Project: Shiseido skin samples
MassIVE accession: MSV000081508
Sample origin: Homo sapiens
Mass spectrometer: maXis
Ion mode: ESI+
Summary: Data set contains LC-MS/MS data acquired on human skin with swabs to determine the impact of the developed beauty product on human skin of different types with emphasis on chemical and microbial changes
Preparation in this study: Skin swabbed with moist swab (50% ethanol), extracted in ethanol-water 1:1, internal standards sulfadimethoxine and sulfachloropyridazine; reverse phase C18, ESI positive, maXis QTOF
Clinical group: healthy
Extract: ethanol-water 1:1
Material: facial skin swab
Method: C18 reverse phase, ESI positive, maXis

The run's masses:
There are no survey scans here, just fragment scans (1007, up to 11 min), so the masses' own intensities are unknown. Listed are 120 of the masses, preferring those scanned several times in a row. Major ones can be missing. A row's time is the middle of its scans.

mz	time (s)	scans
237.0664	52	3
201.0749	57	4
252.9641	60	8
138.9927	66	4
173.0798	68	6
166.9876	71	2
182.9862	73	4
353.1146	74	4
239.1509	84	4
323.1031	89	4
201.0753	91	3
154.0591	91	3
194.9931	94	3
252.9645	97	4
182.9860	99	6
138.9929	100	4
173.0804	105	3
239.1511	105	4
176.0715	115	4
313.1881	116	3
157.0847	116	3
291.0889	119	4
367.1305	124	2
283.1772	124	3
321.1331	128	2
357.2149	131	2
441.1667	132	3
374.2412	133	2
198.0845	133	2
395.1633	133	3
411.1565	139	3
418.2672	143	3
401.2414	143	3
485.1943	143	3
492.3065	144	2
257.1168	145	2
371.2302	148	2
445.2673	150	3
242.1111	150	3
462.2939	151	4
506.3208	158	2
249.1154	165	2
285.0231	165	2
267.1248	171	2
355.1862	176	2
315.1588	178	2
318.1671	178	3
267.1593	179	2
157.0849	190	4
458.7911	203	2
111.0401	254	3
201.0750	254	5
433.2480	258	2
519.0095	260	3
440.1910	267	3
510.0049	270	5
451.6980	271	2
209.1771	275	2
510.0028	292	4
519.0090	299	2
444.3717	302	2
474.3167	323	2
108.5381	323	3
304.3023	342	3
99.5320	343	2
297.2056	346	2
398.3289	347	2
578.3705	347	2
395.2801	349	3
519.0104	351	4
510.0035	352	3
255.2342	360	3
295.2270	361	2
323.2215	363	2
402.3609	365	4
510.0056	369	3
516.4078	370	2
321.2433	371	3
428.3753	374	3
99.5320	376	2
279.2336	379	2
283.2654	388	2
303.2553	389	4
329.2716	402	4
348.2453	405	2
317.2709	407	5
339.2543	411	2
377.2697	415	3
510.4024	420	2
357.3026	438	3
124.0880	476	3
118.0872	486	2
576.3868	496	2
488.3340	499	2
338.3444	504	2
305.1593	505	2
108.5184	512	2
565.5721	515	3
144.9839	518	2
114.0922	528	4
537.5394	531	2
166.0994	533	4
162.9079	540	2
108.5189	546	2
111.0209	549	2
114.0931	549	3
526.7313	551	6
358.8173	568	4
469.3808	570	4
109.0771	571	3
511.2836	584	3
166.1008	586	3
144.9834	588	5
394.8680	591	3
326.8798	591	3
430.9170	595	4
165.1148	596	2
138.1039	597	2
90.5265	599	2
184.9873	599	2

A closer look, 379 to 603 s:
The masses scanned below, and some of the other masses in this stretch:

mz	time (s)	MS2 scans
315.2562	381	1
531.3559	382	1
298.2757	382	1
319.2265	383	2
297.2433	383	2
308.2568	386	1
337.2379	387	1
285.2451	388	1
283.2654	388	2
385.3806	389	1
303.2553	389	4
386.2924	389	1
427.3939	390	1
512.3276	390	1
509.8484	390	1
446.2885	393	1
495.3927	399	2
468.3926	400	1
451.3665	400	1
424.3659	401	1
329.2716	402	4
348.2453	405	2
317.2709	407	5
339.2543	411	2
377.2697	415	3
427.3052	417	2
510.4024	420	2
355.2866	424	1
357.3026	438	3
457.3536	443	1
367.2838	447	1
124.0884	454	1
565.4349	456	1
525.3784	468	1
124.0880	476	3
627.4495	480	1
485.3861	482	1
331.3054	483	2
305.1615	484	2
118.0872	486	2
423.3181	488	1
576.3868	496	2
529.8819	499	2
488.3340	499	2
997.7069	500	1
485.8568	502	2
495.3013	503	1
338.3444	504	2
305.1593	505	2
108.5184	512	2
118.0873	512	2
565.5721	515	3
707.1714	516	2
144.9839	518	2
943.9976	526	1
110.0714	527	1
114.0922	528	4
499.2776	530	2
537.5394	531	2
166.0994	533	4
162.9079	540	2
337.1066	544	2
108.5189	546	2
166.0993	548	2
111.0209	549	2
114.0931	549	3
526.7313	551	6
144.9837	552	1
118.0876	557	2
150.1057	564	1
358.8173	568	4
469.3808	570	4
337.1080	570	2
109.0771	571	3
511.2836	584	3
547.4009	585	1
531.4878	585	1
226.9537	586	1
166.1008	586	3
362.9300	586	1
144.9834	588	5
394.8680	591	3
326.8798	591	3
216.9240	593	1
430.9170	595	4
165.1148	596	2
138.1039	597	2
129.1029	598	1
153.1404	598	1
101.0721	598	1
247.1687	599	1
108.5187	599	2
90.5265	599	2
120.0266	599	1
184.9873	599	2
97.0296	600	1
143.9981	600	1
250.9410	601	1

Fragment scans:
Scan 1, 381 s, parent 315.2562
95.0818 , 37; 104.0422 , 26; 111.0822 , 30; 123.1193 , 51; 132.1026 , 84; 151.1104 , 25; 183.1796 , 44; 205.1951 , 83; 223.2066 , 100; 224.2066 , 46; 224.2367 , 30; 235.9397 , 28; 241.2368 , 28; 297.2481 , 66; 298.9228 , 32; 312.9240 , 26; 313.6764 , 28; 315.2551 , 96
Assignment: Tentative composition C18H35O4+. This scan alone may not settle the call.

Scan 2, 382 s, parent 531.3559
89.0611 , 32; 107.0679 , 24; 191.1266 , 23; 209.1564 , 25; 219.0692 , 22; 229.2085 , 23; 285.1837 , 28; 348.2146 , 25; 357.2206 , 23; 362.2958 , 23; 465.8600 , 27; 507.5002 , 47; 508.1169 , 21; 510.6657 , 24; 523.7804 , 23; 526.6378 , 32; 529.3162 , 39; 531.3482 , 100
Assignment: Tentative composition C26H52NaO9+. Another ion of the same compound would help confirm this. Some main peaks are unassigned, so the spectrum may be mixed.

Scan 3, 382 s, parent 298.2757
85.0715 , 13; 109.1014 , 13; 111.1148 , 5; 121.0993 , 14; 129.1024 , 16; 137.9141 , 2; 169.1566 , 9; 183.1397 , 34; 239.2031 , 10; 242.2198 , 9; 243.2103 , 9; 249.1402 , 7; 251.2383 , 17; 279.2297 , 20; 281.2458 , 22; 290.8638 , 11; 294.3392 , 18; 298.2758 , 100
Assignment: Tentative composition C18H36NO2+.

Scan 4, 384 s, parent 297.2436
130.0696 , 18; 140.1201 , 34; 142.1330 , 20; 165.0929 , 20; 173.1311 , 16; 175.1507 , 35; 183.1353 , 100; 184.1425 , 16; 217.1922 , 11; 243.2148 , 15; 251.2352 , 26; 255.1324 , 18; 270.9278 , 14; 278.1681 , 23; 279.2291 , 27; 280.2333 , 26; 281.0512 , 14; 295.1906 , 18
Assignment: Ion formula C18H33O3+; adduct and structure open. This scan alone may not settle the call. Some main peaks are unassigned, so the spectrum may be mixed.

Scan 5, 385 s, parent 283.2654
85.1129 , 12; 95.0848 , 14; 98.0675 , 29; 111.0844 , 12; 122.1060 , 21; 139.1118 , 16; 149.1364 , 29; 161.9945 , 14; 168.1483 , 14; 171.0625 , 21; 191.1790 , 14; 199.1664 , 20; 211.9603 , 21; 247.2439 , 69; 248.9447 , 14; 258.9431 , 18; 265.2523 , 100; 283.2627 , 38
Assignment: Ion C18H35O2+, likely [M+H]+ of C18H34O2; structure open.

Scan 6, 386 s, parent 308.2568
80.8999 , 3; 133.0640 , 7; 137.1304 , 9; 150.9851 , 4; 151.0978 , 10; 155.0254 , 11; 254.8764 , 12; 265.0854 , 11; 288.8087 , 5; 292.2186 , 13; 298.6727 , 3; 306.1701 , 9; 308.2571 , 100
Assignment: Ion formula C17H35NNaO2+; adduct and structure open. Another ion of the same compound would help confirm this.

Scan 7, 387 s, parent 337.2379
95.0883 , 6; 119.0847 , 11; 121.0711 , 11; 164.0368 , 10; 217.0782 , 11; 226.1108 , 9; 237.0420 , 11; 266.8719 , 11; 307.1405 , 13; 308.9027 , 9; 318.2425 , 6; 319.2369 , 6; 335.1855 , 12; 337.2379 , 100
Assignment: Tentative composition C20H33O4+. This scan alone may not settle the call.

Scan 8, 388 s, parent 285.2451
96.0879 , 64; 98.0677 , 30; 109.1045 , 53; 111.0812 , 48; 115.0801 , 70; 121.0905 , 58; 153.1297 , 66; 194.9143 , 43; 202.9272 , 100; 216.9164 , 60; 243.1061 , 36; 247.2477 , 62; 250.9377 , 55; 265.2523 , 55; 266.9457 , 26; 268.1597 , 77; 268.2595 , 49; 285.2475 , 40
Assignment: Tentative composition C17H33O3+. This scan alone may not settle the call. Some main peaks are unassigned, so the spectrum may be mixed.

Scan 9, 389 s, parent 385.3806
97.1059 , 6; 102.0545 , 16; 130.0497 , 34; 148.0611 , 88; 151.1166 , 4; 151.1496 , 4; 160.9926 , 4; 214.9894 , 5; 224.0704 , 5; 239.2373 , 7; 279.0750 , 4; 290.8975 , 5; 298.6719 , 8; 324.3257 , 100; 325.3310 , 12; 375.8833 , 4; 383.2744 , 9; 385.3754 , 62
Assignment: Tentative composition C23H49N2O2+. This scan alone may not settle the call.

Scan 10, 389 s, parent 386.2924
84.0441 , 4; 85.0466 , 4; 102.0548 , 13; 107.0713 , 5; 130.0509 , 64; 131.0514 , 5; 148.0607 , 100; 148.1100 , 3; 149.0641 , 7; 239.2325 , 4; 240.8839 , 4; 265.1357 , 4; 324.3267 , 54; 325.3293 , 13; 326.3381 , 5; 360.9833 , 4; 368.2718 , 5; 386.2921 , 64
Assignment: Tentatively N-Palmitoyl glutamic acid, CCCCCCCCCCCCCCCC(=O)NC(CCC(=O)O)C(=O)O or a related isomer (C21H39NO5, [M+H]+). Confidence 0.52. Class: Carboxylic acids and derivatives. This scan alone may not settle the call.
Peak formulas, by exact mass:
- 84.0441: C4H6NO+
- 102.0548: C4H8NO2+
- 107.0713: C4H11O3+
- 130.0509: C5H8NO3+
- 148.0607: C5H10NO4+
- 386.2921: precursor

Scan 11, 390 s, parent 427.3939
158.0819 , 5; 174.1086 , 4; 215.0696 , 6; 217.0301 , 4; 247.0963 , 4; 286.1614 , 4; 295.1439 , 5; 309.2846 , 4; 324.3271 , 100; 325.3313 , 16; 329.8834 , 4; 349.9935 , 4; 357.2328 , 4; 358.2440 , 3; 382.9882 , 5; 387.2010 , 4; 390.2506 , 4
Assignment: Tentatively carboxymethyl-dimethyl-[3-(octadecanoylamino)propyl]azanium, CCCCCCCCCCCCCCCCCC(=O)NCCC[N+](C)(C)CC(=O)[O-] or a related isomer (C25H50N2O3, [M+H]+). This scan alone may not settle the call. Confidence 0.54.
Peak formulas, by exact mass:
- 158.0819: C7H12NO3+
- 324.3271: C21H42NO+

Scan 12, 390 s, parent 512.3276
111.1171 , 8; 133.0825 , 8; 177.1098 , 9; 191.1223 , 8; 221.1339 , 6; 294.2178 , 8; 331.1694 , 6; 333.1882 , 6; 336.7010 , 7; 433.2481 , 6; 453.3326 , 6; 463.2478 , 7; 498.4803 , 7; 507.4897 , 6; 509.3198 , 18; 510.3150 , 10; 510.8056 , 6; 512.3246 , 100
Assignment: Small ions: 111.1171 C8H15+. No confident formula. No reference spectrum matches.

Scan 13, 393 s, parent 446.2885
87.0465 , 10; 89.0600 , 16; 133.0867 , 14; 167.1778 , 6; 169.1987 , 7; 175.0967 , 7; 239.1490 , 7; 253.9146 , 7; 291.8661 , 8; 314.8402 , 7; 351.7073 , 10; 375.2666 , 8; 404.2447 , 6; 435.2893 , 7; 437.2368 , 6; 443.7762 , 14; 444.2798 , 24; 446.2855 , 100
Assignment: Neutral losses: C3H6 to 404.2447. Small ions: 167.1778 C12H23+, 89.0600 C4H9O2+. Commonly read as 89.0600 (polyethylene glycol unit), though other structures fit. No confident formula. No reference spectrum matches.

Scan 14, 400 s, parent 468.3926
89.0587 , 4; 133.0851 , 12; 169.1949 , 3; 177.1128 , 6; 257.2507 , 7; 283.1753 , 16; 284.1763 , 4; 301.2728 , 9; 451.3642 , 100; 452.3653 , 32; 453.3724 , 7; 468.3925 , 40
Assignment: Tentatively Hexaethylene glycol monododecyl ether, CCCCCCCCCCCCOCCOCCOCCOCCOCCOCCO or a related isomer (C24H50O7, [M+NH4]+). Confidence 0.69. Class: Organooxygen compounds.
Peak formulas, by exact mass:
- 257.2507: C16H33O2+
- 283.1753: C12H27O7+
- 451.3642: C24H51O7+ loss of NH3
- 468.3925: precursor

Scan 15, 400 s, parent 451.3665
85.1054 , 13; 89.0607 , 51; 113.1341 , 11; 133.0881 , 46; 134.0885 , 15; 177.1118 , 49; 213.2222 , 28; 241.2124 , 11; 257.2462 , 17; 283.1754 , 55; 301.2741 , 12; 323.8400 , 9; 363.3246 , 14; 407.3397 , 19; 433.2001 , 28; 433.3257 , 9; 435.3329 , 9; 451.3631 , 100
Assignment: Comes out with scan 14, and the two masses fit one molecule, C24H50O7, as [M+NH4]+ there and [M+H]+ here. The ion is then C24H51O7+.
Ranked candidates for C24H50O7 [M+H]+:
- Hexaethylene glycol monododecyl ether, CCCCCCCCCCCCOCCOCCOCCOCCOCCOCCO (39%)
- not listed (61%)
Peak formulas, by exact mass:
- 113.1341: C8H17+
- 213.2222: C14H29O+
- 257.2462: C16H33O2+
- 283.1754: C12H27O7+
- 301.2741: C18H37O3+
- 407.3397: C22H47O6+ loss of C2H4O
- 435.3329: C23H47O7+ loss of CH4
- 451.3631: precursor

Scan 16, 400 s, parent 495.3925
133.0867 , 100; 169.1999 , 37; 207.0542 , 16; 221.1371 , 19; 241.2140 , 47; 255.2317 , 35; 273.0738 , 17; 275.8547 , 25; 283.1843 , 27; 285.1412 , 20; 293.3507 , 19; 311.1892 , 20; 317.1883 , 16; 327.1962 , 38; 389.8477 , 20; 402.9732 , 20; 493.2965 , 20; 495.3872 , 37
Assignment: Tentative composition C26H55O8+. This scan alone may not settle the call. Some main peaks are unassigned, so the spectrum may be mixed.

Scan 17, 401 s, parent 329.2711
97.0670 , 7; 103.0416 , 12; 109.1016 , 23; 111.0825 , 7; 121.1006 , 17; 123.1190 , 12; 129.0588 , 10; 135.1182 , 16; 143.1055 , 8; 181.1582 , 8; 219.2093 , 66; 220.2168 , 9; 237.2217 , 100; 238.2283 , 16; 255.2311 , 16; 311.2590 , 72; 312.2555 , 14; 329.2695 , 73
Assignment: Likely the lipid MG 16:1 (C19H36O4, [M+H]+). Confidence 0.75.
Peak formulas, by exact mass:
- 109.1016: C8H13+
- 121.1006: C9H13+
- 135.1182: C10H15+
- 143.1055: C8H15O2+
- 181.1582: C12H21O+
- 219.2093: C16H27+
- 237.2217: C16H29O+ loss of C3H8O3
- 255.2311: C16H31O2+ loss of C3H6O2
- 311.2590: C19H35O3+ loss of H2O
- 329.2695: precursor

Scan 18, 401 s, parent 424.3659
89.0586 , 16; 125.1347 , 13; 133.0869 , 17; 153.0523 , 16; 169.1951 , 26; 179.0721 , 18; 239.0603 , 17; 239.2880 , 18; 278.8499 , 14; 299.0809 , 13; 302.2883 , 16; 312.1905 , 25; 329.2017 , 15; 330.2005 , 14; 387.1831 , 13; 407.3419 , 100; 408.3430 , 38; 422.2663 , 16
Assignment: Ion formula C22H50NO6+; adduct and structure open. This scan alone may not settle the call.

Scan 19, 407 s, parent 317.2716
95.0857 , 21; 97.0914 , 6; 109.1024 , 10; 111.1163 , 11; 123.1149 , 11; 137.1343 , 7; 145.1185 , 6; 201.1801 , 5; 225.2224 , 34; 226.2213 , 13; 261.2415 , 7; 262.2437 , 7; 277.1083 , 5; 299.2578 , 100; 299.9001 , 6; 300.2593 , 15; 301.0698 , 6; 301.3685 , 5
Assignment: Ion C18H37O4+, likely [M+H]+ of C18H36O4; structure open. This scan alone may not settle the call. Confidence 0.84.
Peak formulas, by exact mass:
- 95.0857: C7H11+
- 109.1024: C8H13+
- 111.1163: C8H15+
- 137.1343: C10H17+
- 225.2224: C15H29O+ loss of C3H8O3
- 261.2415: C15H33O3+ loss of C3H4O
- 299.2578: C18H35O3+ loss of H2O

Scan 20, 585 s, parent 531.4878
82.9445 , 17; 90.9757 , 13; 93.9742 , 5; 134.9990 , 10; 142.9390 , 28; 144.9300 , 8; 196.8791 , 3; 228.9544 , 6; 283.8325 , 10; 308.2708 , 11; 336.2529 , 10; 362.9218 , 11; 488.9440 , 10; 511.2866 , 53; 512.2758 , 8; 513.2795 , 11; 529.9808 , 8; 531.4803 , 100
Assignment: Ion formula C32H64N2NaO2+; adduct and structure open. Another ion of the same compound would help confirm this. Some main peaks are unassigned, so the spectrum may be mixed.

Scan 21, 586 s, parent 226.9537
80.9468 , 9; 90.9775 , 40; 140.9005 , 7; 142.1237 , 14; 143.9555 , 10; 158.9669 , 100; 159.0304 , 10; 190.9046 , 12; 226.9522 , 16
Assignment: Likely salt cluster ion. This scan alone may not settle the call. Confidence 0.94.

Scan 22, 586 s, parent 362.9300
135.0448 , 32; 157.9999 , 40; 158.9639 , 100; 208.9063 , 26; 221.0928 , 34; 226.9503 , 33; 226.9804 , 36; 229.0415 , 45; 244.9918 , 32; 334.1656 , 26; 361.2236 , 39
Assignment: Likely salt cluster ion. This scan alone may not settle the call. Confidence 0.77.

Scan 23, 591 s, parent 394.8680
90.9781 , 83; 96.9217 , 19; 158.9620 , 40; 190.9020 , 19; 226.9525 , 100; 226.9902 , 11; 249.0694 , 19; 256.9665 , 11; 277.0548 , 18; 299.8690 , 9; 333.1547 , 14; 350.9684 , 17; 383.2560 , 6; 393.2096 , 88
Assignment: Likely inorganic or metal-containing ion. Confidence 0.80.

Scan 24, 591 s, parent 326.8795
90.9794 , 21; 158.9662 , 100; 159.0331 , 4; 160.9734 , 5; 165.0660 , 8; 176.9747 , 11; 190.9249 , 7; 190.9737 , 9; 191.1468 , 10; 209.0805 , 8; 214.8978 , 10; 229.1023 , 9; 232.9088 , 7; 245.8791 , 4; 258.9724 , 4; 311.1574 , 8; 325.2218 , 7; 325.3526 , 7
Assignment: Probably not a sample metabolite as such: salt cluster ion, C2H4O4Cl2F3Na3K+. This scan alone may not settle the call. Confidence 0.92.

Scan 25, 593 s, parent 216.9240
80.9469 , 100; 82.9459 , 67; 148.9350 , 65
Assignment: Probably not a sample metabolite as such: salt cluster ion, C2H2O4ClNa4+. This scan alone may not settle the call. Confidence 0.95.

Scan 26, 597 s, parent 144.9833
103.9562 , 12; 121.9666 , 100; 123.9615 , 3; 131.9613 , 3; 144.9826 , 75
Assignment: Tentative composition C5H2N2NaS+. This scan alone may not settle the call. Some main peaks are unassigned, so the spectrum may be mixed.

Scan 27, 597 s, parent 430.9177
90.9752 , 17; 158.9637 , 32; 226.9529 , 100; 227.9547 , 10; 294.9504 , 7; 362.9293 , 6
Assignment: Likely salt cluster ion. Confidence 0.80.

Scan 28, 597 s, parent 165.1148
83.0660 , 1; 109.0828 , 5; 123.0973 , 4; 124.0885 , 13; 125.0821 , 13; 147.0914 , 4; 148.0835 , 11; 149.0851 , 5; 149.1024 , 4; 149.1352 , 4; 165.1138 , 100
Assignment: Ion formula C8H13N4+; adduct and structure open. This scan alone may not settle the call.

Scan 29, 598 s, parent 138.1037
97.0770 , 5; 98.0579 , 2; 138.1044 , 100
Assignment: Tentative composition C7H12N3+. This scan alone may not settle the call. Confidence 0.78.
Peak formulas, by exact mass:
- 97.0770: C5H9N2+ loss of C2H3N
- 138.1044: precursor

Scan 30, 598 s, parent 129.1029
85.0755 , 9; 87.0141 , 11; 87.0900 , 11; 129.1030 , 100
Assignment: Ion C6H13N2O+, likely [M+H]+ of C6H12N2O; structure open. This scan alone may not settle the call. Confidence 0.84.
Ranked candidates for C6H13N2O [M]+:
- cyanomethyl-(2-hydroxyethyl)-dimethylazanium, C[N+](C)(CC#N)CCO (8%)
- 2-(1-methyl-4,5-dihydroimidazol-1-ium-1-yl)ethanol, C[N+]1(CCO)C=NCC1 (3%)
- not listed (89%)
Peak formulas, by exact mass:
- 85.0755: C4H9N2+ loss of C2H4O
- 87.0900: C4H11N2+ loss of C2H2O
- 129.1030: precursor

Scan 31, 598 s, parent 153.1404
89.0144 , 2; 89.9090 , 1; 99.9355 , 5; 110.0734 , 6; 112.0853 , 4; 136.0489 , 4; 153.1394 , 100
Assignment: Tentative composition C9H17N2+. This scan alone may not settle the call.

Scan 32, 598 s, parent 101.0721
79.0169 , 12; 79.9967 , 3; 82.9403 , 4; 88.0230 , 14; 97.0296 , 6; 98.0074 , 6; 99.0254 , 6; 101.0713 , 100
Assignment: Tentative composition C4H9N2O+. This scan alone may not settle the call.

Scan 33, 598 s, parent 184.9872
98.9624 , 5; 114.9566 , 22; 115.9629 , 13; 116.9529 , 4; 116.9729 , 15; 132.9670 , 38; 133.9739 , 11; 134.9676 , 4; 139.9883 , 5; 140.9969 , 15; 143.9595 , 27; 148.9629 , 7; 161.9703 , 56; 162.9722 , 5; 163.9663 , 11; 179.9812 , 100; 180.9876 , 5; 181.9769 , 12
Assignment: Likely inorganic or metal-containing ion. Confidence 0.80.

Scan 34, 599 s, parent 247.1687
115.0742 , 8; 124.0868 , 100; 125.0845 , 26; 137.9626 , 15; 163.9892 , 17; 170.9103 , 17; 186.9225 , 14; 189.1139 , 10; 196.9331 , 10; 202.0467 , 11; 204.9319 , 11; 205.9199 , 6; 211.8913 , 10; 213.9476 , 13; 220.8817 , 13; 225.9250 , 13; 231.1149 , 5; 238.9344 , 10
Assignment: Tentative composition C16H23O2+. This scan alone may not settle the call. Some main peaks are unassigned, so the spectrum may be mixed.

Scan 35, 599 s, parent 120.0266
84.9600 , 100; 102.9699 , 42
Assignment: Likely inorganic or metal-containing ion. Confidence 0.80.

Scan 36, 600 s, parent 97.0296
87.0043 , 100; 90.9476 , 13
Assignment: Tentative composition C5H5O2+. This scan alone may not settle the call. Some main peaks are unassigned, so the spectrum may be mixed.

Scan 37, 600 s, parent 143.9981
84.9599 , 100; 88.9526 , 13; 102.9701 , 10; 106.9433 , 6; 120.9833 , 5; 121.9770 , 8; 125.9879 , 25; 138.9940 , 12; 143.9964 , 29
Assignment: Likely inorganic or metal-containing ion. Confidence 0.80.

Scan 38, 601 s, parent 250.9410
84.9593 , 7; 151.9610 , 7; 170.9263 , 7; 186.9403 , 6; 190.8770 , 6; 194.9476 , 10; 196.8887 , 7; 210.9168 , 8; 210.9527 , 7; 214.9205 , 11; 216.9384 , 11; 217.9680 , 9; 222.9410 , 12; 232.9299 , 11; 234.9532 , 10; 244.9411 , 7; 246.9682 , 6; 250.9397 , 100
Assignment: Tentative composition C4H5NaO7PS+. This scan alone may not settle the call.

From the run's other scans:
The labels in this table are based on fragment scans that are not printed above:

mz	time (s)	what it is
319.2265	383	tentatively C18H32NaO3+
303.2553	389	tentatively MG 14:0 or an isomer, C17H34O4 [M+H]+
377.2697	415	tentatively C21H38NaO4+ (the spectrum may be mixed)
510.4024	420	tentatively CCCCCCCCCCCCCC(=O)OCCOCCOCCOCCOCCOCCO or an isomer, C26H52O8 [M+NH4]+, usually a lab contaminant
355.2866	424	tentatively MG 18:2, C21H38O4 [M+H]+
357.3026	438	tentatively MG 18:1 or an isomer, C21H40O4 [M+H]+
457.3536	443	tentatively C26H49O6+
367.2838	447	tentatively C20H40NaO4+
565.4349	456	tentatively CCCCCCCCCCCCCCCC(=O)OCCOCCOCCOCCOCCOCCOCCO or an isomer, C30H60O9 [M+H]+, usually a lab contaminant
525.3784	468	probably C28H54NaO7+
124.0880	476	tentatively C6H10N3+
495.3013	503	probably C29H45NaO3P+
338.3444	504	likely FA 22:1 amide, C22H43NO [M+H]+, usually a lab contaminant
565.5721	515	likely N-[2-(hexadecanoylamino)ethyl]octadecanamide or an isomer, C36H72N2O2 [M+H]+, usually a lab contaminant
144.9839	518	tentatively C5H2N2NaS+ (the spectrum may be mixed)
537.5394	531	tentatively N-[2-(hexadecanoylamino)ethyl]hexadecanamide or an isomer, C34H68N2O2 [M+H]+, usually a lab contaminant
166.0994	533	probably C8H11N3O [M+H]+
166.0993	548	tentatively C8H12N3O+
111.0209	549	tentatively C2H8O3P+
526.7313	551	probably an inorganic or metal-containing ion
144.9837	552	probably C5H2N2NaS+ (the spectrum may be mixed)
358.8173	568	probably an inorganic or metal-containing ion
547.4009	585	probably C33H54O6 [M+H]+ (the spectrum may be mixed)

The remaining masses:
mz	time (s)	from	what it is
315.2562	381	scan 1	tentatively C18H35O4+
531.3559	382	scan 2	tentatively C26H52NaO9+ (the spectrum may be mixed)
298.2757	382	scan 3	tentatively C18H36NO2+
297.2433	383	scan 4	probably C18H33O3+ (the spectrum may be mixed)
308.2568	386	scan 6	probably C17H35NNaO2+
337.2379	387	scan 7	tentatively C20H33O4+
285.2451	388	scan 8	tentatively C17H33O3+ (the spectrum may be mixed)
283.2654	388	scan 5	probably C18H34O2 [M+H]+
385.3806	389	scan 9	tentatively C23H49N2O2+
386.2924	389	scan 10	tentatively N-Palmitoyl glutamic acid or an isomer, C21H39NO5 [M+H]+
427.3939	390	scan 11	tentatively carboxymethyl-dimethyl-[3-(octadecanoylamino)propyl]azanium or an isomer, C25H50N2O3 [M+H]+, usually a lab contaminant
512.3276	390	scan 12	unlabelled
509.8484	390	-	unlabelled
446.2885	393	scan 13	unlabelled
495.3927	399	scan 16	tentatively C26H55O8+ (the spectrum may be mixed)
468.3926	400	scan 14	tentatively Hexaethylene glycol monododecyl ether or an isomer, C24H50O7 [M+NH4]+, usually a lab contaminant
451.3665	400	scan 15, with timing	probably [M+H]+ of the molecule that gives 468.3926 (tentatively Hexaethylene glycol monododecyl ether or an isomer), usually a lab contaminant
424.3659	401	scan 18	probably C22H50NO6+
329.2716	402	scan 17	likely MG 16:1, C19H36O4 [M+H]+
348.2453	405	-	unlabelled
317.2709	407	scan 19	probably C18H36O4 [M+H]+
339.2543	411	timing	probably [M+Na]+ of the molecule that gives 317.2709 (C18H36O4)
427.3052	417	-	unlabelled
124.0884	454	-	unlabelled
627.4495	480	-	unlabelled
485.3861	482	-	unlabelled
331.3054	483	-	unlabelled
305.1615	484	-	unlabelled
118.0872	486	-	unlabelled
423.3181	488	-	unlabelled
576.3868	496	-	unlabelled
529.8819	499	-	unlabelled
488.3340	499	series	likely a PEG-type polymer or detergent, one of a series with steps of C2H4O
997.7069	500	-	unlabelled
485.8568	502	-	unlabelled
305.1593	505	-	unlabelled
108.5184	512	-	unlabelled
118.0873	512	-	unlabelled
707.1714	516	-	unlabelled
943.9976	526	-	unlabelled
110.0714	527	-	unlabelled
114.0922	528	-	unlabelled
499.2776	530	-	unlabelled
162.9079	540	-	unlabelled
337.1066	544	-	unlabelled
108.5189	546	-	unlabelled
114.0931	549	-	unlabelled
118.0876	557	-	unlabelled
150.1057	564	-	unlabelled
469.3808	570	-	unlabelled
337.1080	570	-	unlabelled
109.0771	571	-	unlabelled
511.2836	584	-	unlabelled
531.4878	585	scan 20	probably C32H64N2NaO2+ (the spectrum may be mixed)
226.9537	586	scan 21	probably a salt cluster ion
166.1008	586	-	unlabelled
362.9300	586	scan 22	probably a salt cluster ion
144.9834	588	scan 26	tentatively C5H2N2NaS+ (the spectrum may be mixed)
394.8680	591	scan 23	probably an inorganic or metal-containing ion
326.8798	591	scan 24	probably a salt cluster ion
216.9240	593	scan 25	probably a salt cluster ion
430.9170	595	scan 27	probably a salt cluster ion
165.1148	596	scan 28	probably C8H13N4+
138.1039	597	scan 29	tentatively C7H12N3+
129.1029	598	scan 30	probably C6H12N2O [M+H]+
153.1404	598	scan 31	tentatively C9H17N2+
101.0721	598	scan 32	tentatively C4H9N2O+
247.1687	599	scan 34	tentatively C16H23O2+ (the spectrum may be mixed)
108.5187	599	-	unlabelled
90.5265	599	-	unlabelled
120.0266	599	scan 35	probably an inorganic or metal-containing ion
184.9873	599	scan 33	probably an inorganic or metal-containing ion
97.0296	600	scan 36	tentatively C5H5O2+ (the spectrum may be mixed)
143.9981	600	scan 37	probably an inorganic or metal-containing ion
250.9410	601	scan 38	tentatively C4H5NaO7PS+

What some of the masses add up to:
- At 400 s, 2 masses probably come from one molecule, tentatively Hexaethylene glycol monododecyl ether or an isomer (C24H50O7), usually a lab contaminant: 468.3926 [M+NH4]+ and 451.3665 [M+H]+.
- At 407 s, 2 masses probably come from one molecule, C18H36O4: 317.2709 [M+H]+ and 339.2543 [M+Na]+.